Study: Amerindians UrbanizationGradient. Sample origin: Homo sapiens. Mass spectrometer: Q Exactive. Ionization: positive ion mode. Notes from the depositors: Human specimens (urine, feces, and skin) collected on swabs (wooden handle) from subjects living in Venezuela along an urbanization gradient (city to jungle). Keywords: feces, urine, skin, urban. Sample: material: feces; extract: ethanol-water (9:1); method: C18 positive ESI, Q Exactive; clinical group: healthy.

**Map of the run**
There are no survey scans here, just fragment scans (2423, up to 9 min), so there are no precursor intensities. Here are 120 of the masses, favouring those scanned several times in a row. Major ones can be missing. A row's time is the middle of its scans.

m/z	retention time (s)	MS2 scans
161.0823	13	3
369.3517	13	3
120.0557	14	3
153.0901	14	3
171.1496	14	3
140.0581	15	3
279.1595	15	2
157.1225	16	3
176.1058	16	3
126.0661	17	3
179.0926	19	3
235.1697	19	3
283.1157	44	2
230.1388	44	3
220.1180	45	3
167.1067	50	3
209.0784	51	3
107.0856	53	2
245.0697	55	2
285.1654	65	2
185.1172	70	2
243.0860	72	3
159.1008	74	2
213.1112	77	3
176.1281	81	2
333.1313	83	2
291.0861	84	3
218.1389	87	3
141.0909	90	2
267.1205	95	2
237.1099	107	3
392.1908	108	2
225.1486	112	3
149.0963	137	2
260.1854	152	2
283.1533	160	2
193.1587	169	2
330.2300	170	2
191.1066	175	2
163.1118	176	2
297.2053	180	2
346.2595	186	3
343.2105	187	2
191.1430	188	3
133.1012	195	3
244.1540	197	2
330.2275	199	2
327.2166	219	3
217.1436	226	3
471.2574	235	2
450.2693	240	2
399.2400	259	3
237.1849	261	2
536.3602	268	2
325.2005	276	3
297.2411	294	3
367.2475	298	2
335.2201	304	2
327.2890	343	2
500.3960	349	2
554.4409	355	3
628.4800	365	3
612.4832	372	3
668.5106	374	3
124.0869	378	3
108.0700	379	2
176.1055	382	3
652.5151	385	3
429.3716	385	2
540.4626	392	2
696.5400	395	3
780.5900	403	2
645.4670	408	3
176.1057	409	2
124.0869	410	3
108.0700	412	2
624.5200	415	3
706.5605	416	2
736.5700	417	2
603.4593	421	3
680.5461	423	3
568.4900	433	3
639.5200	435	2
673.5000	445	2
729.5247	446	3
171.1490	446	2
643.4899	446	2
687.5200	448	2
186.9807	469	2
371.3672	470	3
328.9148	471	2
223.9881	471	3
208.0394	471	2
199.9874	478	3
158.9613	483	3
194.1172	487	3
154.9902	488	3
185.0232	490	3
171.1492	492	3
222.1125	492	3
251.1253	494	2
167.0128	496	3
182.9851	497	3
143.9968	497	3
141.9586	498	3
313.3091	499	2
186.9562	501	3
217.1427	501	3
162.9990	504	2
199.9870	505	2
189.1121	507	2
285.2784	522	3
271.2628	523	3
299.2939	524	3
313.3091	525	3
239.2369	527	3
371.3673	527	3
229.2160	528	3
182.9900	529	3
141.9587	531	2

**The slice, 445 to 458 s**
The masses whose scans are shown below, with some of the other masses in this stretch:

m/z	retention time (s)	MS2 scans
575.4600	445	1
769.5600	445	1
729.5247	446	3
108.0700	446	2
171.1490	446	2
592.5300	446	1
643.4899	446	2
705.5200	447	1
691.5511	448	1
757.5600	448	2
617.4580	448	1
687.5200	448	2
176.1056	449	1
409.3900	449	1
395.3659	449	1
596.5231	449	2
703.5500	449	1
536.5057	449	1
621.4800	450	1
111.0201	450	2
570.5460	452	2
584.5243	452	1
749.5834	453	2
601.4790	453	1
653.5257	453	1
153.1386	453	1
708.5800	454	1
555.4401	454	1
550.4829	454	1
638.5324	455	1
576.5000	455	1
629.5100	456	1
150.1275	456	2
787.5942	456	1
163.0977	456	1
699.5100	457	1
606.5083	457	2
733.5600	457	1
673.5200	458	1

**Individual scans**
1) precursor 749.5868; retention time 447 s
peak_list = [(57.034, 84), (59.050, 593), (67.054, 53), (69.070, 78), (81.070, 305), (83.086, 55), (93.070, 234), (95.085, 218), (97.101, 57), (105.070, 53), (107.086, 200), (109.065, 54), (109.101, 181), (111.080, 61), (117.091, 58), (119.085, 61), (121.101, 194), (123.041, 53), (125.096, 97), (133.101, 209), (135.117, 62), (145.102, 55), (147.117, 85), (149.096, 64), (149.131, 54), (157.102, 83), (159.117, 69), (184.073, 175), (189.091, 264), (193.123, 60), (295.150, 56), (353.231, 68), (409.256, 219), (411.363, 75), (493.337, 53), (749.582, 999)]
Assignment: Low-mass fragments fit 159.117 C12H15+, 157.102 C12H13+, 147.117 C11H15+, 145.102 C11H13+, 119.085 C9H11+, 109.101 C8H13+, 107.086 C8H11+, 105.070 C8H9+, 97.101 C7H13+, 95.085 C7H11+, 93.070 C7H9+, 83.086 C6H11+, 81.070 C6H9+, 69.070 C5H9+, 67.054 C5H7+, 59.050 C3H7O+, 57.034 C3H5O+. Formula candidates: C40H81N2O10+ 0.14.

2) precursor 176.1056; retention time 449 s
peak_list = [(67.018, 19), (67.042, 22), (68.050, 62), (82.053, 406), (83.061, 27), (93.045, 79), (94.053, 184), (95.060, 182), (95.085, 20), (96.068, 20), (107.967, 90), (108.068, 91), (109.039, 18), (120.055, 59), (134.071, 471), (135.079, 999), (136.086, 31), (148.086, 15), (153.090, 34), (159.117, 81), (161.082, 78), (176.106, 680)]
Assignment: Low-mass fragments fit 134.071 C7H8N3+, 120.055 C6H6N3+, 68.050 C4H6N+.

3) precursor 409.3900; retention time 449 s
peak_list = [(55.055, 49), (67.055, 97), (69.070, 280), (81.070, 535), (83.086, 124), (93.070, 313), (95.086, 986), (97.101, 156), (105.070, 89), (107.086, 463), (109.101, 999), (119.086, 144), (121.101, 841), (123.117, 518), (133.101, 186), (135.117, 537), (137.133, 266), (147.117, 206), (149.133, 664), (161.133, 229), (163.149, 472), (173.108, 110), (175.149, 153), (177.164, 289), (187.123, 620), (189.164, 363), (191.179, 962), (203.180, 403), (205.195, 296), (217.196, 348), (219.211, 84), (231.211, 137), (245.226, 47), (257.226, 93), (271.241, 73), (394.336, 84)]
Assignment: Low-mass fragments fit 173.108 C11H13N2+, 163.149 C12H19+, 161.133 C12H17+, 149.133 C11H17+, 147.117 C11H15+, 137.133 C10H17+, 123.117 C9H15+, 119.086 C9H11+, 109.101 C8H13+, 107.086 C8H11+, 105.070 C8H9+, 97.101 C7H13+, 95.086 C7H11+, 93.070 C7H9+, 83.086 C6H11+, 81.070 C6H9+, 69.070 C5H9+, 67.055 C5H7+. Formula candidates: C24H49N4O+ 0.26.

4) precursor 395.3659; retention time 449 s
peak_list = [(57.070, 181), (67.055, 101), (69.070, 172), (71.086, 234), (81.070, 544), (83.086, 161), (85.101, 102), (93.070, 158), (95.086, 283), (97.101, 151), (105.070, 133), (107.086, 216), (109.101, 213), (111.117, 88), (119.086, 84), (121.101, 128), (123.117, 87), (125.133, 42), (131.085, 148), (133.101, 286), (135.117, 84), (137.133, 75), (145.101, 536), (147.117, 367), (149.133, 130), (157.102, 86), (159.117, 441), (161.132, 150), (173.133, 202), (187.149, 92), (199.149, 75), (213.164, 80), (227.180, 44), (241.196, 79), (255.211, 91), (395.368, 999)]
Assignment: Likely formula C29H50O2 ([M+H-2H2O]+, ion C29H47+). Estimated probability 0.86.
Peaks:
- m/z 57.070 C4H9+
- m/z 67.055 C5H7+
- m/z 69.070 C5H9+
- m/z 71.086 C5H11+
- m/z 81.070 C6H9+
- m/z 83.086 C6H11+
- m/z 85.101 C6H13+
- m/z 93.070 C7H9+
- m/z 95.086 C7H11+
- m/z 97.101 C7H13+
- m/z 105.070 C8H9+
- m/z 107.086 C8H11+
- m/z 109.101 C8H13+
- m/z 111.117 C8H15+
- m/z 119.086 C9H11+
- m/z 123.117 C9H15+
- m/z 125.133 C9H17+
- m/z 131.085 C10H11+
- m/z 137.133 C10H17+
- m/z 145.101 C11H13+
- m/z 147.117 C11H15+
- m/z 149.133 C11H17+
- m/z 157.102 C12H13+
- m/z 159.117 C12H15+
- m/z 161.132 C12H17+
- m/z 173.133 C13H17+
- m/z 187.149 C14H19+
- m/z 199.149 C15H19+
- m/z 213.164 C16H21+
- m/z 227.180 C17H23+
- m/z 241.196 C18H25+
- m/z 255.211 C19H27+
- m/z 395.368 precursor

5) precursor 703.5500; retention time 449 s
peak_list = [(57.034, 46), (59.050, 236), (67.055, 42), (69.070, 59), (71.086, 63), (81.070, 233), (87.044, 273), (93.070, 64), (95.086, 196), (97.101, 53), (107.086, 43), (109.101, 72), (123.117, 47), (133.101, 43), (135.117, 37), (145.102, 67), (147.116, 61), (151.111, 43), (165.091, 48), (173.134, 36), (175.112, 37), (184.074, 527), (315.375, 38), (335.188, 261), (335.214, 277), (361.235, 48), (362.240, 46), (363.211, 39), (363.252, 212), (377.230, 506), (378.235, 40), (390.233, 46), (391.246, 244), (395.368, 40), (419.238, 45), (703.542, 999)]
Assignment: Low-mass fragments fit 173.134 C13H17+, 147.116 C11H15+, 145.102 C11H13+, 123.117 C9H15+, 109.101 C8H13+, 107.086 C8H11+, 97.101 C7H13+, 95.086 C7H11+, 93.070 C7H9+, 87.044 C4H7O2+, 81.070 C6H9+, 71.086 C5H11+, 69.070 C5H9+, 67.055 C5H7+, 59.050 C3H7O+, 57.034 C3H5O+.

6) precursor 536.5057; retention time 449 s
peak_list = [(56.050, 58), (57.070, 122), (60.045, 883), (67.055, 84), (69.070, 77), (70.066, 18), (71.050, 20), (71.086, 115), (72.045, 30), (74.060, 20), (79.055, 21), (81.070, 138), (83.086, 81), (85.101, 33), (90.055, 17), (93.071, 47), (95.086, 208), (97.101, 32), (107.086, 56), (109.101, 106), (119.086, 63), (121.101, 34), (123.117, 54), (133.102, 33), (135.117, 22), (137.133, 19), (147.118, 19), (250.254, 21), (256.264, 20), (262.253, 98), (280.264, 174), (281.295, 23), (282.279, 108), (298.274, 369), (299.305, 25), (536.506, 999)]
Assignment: Ion formula probably C34H66NO3+. This ion alone may not settle the call. Estimated probability 0.69.
Peaks:
- m/z 56.050 C3H6N+
- m/z 57.070 C4H9+
- m/z 60.045 C2H6NO+
- m/z 67.055 C5H7+
- m/z 69.070 C5H9+
- m/z 71.086 C5H11+
- m/z 81.070 C6H9+
- m/z 83.086 C6H11+
- m/z 93.071 C7H9+
- m/z 95.086 C7H11+
- m/z 107.086 C8H11+
- m/z 109.101 C8H13+
- m/z 119.086 C9H11+
- m/z 123.117 C9H15+
- m/z 262.253 C18H32N+
- m/z 280.264 C18H34NO+
- m/z 282.279 C18H36NO+
- m/z 298.274 C18H36NO2+
- m/z 536.506 precursor

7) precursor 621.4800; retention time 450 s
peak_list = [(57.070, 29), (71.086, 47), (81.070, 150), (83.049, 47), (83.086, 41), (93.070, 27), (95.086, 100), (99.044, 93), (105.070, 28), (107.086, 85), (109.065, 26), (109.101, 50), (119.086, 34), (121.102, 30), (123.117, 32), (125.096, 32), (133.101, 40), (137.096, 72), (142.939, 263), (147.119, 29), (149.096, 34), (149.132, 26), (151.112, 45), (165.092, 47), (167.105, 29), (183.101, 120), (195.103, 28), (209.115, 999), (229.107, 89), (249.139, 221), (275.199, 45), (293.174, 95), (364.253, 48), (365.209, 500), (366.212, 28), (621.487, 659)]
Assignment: Low-mass fragments fit 109.101 C8H13+, 107.086 C8H11+, 95.086 C7H11+, 81.070 C6H9+.

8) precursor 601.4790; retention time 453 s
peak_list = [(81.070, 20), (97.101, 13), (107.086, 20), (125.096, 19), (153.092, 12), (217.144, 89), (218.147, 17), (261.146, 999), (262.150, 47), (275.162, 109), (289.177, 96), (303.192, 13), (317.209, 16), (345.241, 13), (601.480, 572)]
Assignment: Formula candidates: C33H65N2O7+ 0.52. If C33H65N2O7+: peaks explained: 289.177 C13H25N2O5+, 275.162 C12H23N2O5+, 261.146 C11H21N2O5+, 217.144 C11H21O4+.

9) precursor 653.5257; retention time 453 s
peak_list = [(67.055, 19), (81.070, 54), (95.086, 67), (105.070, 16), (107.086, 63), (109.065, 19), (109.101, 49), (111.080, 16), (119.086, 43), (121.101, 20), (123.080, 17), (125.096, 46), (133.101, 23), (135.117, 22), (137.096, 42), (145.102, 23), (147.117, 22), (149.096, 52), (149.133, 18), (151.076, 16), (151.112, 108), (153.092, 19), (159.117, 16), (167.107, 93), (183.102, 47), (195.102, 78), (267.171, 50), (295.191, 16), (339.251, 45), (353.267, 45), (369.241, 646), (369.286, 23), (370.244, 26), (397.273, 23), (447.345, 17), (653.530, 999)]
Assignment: Low-mass fragments fit 149.096 C10H13O+, 119.086 C9H11+, 109.101 C8H13+, 107.086 C8H11+, 95.086 C7H11+, 81.070 C6H9+.

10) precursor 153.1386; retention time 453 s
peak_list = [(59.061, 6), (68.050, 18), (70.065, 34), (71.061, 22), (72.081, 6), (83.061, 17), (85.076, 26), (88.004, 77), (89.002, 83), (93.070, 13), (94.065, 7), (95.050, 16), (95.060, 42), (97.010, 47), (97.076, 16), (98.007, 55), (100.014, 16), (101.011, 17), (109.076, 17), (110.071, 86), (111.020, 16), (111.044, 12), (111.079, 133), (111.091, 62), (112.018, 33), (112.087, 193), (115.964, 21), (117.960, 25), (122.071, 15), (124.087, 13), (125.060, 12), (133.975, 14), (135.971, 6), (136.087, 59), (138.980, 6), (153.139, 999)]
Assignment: Composition C9H17N2+; not identified further. This scan alone may not settle the call.

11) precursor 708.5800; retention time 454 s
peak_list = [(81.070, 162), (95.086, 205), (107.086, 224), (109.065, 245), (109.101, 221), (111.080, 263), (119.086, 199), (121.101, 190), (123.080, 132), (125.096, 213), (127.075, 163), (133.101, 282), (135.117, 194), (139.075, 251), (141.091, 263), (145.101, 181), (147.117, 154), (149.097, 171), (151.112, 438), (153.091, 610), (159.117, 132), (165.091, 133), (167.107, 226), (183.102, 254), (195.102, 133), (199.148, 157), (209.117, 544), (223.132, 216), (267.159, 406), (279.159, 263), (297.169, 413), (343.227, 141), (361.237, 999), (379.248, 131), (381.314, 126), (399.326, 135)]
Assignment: Low-mass fragments fit 159.117 C12H15+, 151.112 C10H15O+, 149.097 C10H13O+, 147.117 C11H15+, 145.101 C11H13+, 119.086 C9H11+, 109.101 C8H13+, 107.086 C8H11+, 95.086 C7H11+, 81.070 C6H9+. Formula candidates: C42H78NO7+ 0.36.

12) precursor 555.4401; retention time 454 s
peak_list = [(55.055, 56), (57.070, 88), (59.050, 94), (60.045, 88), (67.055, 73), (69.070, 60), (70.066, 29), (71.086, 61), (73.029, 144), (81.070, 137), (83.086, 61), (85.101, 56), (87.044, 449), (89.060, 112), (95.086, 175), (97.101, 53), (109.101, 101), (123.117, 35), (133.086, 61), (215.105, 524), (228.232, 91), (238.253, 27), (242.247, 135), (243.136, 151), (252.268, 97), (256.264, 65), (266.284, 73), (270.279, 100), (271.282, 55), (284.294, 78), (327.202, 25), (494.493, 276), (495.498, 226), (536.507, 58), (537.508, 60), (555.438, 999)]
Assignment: Low-mass fragments fit 123.117 C9H15+, 109.101 C8H13+, 97.101 C7H13+, 95.086 C7H11+, 89.060 C4H9O2+, 87.044 C4H7O2+, 85.101 C6H13+, 83.086 C6H11+, 81.070 C6H9+, 73.029 C3H5O2+, 71.086 C5H11+, 70.066 C4H8N+, 69.070 C5H9+, 67.055 C5H7+, 60.045 C2H6NO+, 59.050 C3H7O+, 57.070 C4H9+, 55.055 C4H7+. Possible markers: 89.060 (polyethylene glycol unit).

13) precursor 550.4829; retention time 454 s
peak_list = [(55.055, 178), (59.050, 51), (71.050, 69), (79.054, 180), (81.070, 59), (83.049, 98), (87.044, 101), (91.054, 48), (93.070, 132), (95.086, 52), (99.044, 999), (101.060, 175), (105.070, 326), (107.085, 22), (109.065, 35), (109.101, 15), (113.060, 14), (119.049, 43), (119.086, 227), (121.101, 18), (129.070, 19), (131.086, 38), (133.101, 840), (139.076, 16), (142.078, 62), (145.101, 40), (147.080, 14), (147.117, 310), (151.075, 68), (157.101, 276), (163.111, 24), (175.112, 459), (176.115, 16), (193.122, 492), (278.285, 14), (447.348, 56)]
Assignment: Formula candidates: C34H64NO4+ 0.89. If C34H64NO4+: fragments: 193.122 C12H17O2+, 175.112 C12H15O+, 157.101 C12H13+, 151.075 C9H11O2+, 147.117 C11H15+, 145.101 C11H13+, 119.086 C9H11+, 119.049 C8H7O+, 105.070 C8H9+, 101.060 C5H9O2+, 99.044 C5H7O2+, 95.086 C7H11+, 93.070 C7H9+, 91.054 C7H7+, 87.044 C4H7O2+, 83.049 C5H7O+, 81.070 C6H9+, 79.054 C6H7+, 71.050 C4H7O+, 59.050 C3H7O+, 55.055 C4H7+.

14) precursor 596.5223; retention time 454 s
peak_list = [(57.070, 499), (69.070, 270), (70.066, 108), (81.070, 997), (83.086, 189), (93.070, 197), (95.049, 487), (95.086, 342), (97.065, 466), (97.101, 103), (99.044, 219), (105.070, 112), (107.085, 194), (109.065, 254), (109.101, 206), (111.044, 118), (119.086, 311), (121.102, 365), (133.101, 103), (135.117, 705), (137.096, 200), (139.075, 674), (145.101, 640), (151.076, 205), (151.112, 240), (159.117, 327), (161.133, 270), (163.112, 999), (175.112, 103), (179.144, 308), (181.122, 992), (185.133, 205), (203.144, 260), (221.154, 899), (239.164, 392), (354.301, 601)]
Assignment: Ion formula probably C36H70NO5+. This ion alone may not settle the call. Estimated probability 0.59.
Peaks:
- m/z 57.070 C4H9+
- m/z 69.070 C5H9+
- m/z 70.066 C4H8N+
- m/z 81.070 C6H9+
- m/z 83.086 C6H11+
- m/z 93.070 C7H9+
- m/z 95.049 C6H7O+
- m/z 95.086 C7H11+
- m/z 97.065 C6H9O+
- m/z 97.101 C7H13+
- m/z 99.044 C5H7O2+
- m/z 105.070 C8H9+
- m/z 107.085 C8H11+
- m/z 109.065 C7H9O+
- m/z 109.101 C8H13+
- m/z 111.044 C6H7O2+
- m/z 119.086 C9H11+
- m/z 137.096 C9H13O+
- m/z 139.075 C8H11O2+
- m/z 145.101 C11H13+
- m/z 151.076 C9H11O2+
- m/z 151.112 C10H15O+
- m/z 159.117 C12H15+
- m/z 161.133 C12H17+
- m/z 163.112 C11H15O+
- m/z 175.112 C12H15O+
- m/z 179.144 C12H19O+
- m/z 181.122 C11H17O2+
- m/z 185.133 C14H17+
- m/z 203.144 C14H19O+
- m/z 221.154 C14H21O2+
- m/z 239.164 C14H23O3+
- m/z 354.301 C21H40NO3+

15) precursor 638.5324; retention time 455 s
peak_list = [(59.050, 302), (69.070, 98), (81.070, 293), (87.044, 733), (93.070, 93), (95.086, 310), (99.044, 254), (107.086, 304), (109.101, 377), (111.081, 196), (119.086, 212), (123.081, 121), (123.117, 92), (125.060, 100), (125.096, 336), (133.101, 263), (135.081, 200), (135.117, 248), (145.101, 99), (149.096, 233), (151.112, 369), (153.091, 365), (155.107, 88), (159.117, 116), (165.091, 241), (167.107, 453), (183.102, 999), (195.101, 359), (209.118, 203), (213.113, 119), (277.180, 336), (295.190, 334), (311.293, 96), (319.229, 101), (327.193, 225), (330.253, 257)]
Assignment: Ion formula probably C36H73NNaO6+. This ion alone may not settle the call. Estimated probability 0.81.
Peaks:
- m/z 59.050 C3H7O+
- m/z 69.070 C5H9+
- m/z 81.070 C6H9+
- m/z 87.044 C4H7O2+
- m/z 93.070 C7H9+
- m/z 95.086 C7H11+
- m/z 99.044 C5H7O2+
- m/z 107.086 C8H11+
- m/z 109.101 C8H13+
- m/z 111.081 C7H11O+
- m/z 119.086 C9H11+
- m/z 123.117 C9H15+
- m/z 125.060 C7H9O2+
- m/z 135.081 C9H11O+
- m/z 145.101 C11H13+
- m/z 149.096 C10H13O+
- m/z 151.112 C10H15O+
- m/z 153.091 C9H13O2+
- m/z 155.107 C9H15O2+
- m/z 159.117 C12H15+
- m/z 165.091 C10H13O2+
- m/z 167.107 C10H15O2+
- m/z 183.102 C10H15O3+
- m/z 195.101 C11H15O3+
- m/z 209.118 C12H17O3+
- m/z 213.113 C11H17O4+
- m/z 277.180 C17H25O3+

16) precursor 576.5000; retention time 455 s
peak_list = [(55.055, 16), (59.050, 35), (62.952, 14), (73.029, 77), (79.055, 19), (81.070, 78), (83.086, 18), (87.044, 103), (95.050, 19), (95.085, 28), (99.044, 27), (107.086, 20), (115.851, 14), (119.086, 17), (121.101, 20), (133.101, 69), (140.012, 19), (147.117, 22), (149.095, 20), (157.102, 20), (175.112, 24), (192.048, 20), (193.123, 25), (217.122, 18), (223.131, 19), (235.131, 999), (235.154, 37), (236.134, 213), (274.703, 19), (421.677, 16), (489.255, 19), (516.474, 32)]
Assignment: Low-mass fragments fit 87.044 C4H7O2+, 81.070 C6H9+, 73.029 C3H5O2+.

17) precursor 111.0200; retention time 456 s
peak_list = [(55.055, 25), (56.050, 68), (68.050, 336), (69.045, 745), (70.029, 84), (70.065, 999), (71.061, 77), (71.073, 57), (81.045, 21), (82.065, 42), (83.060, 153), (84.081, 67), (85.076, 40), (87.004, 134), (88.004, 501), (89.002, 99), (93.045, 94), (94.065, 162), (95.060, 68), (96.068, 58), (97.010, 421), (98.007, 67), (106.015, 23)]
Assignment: No annotation.

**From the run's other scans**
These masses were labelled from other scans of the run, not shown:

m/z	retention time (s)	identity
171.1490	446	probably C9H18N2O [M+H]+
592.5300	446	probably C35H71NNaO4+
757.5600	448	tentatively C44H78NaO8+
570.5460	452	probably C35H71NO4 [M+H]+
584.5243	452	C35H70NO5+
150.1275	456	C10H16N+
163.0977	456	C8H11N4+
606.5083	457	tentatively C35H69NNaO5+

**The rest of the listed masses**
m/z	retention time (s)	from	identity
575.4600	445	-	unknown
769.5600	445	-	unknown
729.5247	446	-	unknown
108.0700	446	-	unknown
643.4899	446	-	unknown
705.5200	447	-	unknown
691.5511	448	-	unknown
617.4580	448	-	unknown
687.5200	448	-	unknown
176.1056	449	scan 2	unknown
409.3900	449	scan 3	unknown
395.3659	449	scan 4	probably C29H50O2 [M+H-2H2O]+
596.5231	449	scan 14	tentatively C36H70NO5+
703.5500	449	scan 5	unknown
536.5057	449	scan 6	tentatively C34H66NO3+
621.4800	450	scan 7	unknown
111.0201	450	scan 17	unknown
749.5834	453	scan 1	unknown
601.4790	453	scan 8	unknown
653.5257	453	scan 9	unknown
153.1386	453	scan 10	probably C9H17N2+
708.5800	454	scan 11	unknown
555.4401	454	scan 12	unknown
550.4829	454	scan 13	unknown
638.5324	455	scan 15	tentatively C36H73NNaO6+
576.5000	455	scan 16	unknown
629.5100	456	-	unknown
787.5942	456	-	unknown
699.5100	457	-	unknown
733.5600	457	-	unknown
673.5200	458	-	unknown